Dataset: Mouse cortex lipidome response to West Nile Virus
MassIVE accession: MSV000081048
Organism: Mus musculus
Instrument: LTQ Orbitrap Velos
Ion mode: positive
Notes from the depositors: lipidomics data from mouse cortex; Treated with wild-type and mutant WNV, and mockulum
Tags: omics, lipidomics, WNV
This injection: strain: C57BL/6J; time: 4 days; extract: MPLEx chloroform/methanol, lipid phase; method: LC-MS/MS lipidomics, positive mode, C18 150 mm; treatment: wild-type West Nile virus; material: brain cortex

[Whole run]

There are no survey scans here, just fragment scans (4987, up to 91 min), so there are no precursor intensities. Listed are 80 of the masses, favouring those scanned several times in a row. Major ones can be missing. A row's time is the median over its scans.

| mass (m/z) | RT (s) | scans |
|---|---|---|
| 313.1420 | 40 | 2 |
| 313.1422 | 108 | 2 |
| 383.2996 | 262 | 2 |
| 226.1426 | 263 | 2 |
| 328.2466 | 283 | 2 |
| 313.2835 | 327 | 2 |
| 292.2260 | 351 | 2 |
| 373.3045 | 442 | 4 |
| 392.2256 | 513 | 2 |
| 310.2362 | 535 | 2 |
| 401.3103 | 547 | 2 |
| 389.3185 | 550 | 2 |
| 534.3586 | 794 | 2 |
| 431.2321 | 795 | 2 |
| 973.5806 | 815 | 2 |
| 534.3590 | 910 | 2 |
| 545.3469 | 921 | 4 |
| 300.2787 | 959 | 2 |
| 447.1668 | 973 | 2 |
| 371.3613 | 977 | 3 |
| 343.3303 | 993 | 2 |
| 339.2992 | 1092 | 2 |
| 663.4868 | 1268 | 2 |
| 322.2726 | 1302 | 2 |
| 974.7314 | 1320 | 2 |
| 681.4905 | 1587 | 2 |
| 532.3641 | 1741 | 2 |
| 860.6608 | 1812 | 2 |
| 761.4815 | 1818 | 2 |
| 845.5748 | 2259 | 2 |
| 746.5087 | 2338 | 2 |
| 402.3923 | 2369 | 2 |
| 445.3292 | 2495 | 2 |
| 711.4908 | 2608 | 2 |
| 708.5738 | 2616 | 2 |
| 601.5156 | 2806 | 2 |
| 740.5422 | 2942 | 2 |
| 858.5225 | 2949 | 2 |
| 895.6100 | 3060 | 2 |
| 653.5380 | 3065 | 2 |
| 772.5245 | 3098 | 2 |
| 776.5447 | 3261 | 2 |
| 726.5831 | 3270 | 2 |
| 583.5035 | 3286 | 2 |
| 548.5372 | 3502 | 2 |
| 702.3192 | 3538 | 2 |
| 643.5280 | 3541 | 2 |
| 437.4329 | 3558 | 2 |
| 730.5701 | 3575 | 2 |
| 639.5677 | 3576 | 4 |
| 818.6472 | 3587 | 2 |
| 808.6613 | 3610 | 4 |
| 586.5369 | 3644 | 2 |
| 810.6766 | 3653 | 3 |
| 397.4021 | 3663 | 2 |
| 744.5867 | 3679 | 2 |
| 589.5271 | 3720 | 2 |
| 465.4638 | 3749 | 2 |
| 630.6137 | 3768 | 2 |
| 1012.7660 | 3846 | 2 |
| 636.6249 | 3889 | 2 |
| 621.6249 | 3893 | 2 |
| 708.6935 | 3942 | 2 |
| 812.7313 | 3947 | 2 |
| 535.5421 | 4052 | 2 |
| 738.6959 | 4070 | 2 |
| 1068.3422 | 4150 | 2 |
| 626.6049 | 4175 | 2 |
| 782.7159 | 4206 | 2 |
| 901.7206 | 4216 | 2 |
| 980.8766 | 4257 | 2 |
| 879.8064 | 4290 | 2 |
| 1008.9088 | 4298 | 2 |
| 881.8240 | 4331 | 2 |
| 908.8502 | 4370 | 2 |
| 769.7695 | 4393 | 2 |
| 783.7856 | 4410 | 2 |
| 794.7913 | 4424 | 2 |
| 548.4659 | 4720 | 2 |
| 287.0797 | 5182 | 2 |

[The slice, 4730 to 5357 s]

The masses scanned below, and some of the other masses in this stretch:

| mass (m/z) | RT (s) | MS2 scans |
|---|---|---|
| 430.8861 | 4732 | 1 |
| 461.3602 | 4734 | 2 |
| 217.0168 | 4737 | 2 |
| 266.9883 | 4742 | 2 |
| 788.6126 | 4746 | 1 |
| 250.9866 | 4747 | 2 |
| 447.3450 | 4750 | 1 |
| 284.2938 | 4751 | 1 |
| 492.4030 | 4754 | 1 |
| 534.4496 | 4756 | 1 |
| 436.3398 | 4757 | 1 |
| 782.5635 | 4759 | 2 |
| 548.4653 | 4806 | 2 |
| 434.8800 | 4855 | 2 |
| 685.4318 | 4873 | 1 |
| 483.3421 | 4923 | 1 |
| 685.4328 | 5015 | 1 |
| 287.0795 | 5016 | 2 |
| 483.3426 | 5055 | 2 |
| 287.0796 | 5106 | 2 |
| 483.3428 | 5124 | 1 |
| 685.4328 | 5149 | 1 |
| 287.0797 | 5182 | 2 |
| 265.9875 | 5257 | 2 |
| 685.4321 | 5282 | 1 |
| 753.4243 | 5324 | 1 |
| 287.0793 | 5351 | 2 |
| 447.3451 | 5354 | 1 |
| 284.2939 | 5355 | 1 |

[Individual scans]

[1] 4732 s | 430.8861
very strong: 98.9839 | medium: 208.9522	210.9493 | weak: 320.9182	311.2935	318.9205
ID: Likely inorganic or metal-containing ion. (p = 0.80)

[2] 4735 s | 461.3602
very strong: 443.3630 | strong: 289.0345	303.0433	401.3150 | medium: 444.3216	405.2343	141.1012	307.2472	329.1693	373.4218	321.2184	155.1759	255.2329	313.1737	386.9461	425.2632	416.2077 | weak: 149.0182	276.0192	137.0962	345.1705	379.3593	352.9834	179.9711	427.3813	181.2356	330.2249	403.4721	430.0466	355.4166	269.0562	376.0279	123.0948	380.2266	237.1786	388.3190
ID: Tentative composition C29H49O4+. This scan alone may not settle the call. Much of the strong signal is not assigned to this ion.

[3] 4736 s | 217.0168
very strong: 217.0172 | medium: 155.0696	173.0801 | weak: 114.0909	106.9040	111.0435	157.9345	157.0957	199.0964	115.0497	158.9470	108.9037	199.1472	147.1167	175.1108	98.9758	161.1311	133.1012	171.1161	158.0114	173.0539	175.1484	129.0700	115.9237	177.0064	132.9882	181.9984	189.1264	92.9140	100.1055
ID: No annotation.

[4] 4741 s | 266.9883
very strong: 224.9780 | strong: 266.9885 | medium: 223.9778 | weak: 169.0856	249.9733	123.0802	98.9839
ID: Likely inorganic or metal-containing ion. (p = 0.80)

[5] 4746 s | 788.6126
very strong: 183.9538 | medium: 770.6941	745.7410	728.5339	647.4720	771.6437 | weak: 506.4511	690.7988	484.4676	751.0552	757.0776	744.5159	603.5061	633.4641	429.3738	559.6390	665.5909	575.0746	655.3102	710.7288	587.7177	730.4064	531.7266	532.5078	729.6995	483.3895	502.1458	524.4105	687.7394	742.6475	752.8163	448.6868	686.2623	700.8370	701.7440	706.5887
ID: Tentative composition C44H87NO8P+.

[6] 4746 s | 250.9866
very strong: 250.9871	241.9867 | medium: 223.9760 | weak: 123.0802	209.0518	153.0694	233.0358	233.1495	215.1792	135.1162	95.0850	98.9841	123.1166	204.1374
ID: Likely inorganic or metal-containing ion. (p = 0.80)

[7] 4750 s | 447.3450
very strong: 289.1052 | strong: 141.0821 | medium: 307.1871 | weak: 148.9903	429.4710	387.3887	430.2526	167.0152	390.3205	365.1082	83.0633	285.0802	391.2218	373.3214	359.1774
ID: Tentative composition C28H47O4+. This scan alone may not settle the call. Much of the strong signal is not assigned to this ion.

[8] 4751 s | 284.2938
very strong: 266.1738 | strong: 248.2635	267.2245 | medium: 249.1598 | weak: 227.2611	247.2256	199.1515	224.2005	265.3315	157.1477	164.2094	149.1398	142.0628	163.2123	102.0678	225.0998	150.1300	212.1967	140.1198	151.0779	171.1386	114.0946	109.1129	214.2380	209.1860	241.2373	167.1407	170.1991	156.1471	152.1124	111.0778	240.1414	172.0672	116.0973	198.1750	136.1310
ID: Tentative composition C18H38NO+. Much of the strong signal is not assigned to this ion.

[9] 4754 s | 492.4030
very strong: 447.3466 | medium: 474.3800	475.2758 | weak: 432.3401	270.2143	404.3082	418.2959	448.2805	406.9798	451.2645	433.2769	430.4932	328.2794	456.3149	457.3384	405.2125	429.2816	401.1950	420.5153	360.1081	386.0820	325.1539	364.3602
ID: Ranked ion formulas (unconfirmed): C30H54NO4+ 0.13. Mass differences fit C2H7N to 447.3466.

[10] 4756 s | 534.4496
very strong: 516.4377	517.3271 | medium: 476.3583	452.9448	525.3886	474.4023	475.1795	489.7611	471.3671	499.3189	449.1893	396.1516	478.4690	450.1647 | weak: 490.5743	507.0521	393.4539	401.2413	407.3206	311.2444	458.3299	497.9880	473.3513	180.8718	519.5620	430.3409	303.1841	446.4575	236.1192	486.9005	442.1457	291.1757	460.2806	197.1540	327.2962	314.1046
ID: Tentative composition C33H60NO4+.

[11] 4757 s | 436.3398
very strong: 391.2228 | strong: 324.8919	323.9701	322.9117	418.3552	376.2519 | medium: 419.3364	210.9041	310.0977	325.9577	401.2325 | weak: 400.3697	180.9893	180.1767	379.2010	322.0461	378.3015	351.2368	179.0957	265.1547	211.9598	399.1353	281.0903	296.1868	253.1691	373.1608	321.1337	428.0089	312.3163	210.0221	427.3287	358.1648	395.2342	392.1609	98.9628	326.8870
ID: Tentative composition C26H46NO4+. Much of the strong signal is not assigned to this ion.

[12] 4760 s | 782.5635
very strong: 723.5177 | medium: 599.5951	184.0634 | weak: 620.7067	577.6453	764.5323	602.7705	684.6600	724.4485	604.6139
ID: A weak lead: PC 36:4, C44H80NO8P, [M+H]+. (p = 0.66).
Fragment ions: 723.5177: C41H74NO7P+•

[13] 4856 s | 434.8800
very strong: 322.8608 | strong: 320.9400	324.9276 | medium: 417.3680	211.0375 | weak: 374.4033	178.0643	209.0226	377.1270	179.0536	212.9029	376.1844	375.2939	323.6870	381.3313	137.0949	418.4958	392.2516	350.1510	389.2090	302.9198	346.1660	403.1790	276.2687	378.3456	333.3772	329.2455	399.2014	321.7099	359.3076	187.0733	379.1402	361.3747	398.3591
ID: Likely inorganic or metal-containing ion. This scan alone may not settle the call. (p = 0.78)

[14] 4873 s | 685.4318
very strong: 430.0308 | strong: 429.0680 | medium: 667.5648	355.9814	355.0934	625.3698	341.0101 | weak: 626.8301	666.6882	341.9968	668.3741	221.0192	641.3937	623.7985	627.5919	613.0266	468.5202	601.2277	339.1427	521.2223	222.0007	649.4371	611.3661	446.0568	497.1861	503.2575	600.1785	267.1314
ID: The ion is C42H63NaO4P+. Another ion of the same compound would help confirm this.

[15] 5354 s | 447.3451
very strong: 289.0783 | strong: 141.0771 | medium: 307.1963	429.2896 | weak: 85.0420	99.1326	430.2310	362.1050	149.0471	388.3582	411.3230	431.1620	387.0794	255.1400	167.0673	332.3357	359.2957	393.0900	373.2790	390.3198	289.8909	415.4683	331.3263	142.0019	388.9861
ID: Tentative composition C28H47O4+. This scan alone may not settle the call. Much of the strong signal is not assigned to this ion.

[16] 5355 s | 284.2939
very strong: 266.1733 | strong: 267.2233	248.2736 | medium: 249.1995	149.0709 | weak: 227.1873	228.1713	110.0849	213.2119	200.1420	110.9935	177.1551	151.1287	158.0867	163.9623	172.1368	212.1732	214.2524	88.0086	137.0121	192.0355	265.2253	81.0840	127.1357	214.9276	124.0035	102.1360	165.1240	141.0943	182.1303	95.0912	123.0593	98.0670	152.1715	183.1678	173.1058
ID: Tentative composition C18H38NO+.

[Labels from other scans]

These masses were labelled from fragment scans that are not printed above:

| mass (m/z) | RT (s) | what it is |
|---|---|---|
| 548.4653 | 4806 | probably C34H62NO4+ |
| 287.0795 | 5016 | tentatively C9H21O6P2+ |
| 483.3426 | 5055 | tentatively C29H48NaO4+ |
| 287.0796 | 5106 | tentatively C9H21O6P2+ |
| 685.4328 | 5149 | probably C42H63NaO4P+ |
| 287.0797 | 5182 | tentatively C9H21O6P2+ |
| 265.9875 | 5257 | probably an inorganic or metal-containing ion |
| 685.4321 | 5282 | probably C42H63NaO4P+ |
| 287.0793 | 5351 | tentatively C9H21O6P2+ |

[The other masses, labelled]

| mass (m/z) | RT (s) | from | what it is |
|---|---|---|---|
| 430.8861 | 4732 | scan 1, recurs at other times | probably an inorganic or metal-containing ion (perhaps background, or a peak's tail) |
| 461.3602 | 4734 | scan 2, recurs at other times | tentatively C29H49O4+ (the spectrum may be mixed) (perhaps background, or a peak's tail) |
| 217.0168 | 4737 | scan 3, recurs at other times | unknown (perhaps background, or a peak's tail) |
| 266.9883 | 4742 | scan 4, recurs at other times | probably an inorganic or metal-containing ion (perhaps background, or a peak's tail) |
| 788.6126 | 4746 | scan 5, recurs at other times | tentatively C44H87NO8P+ (perhaps background, or a peak's tail) |
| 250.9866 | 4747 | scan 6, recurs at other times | probably an inorganic or metal-containing ion (perhaps background, or a peak's tail) |
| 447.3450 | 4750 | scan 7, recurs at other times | tentatively C28H47O4+ (the spectrum may be mixed) (perhaps background, or a peak's tail) |
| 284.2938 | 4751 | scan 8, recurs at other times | tentatively C18H38NO+ (the spectrum may be mixed) (perhaps background, or a peak's tail) |
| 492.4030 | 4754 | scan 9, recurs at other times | unknown (perhaps background, or a peak's tail) |
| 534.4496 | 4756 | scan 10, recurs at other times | tentatively C33H60NO4+ (perhaps background, or a peak's tail) |
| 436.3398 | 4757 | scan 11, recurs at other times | tentatively C26H46NO4+ (the spectrum may be mixed) (perhaps background, or a peak's tail) |
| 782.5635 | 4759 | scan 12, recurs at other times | tentatively PC 36:4, C44H80NO8P [M+H]+ (perhaps background, or a peak's tail) |
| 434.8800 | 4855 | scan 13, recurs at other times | probably an inorganic or metal-containing ion (perhaps background, or a peak's tail) |
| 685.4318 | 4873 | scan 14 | probably C42H63NaO4P+ |
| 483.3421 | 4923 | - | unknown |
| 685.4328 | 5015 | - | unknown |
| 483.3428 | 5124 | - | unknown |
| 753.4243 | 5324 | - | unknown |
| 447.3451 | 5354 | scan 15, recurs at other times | tentatively C28H47O4+ (the spectrum may be mixed) (perhaps background, or a peak's tail) |
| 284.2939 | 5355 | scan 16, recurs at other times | tentatively C18H38NO+ (perhaps background, or a peak's tail) |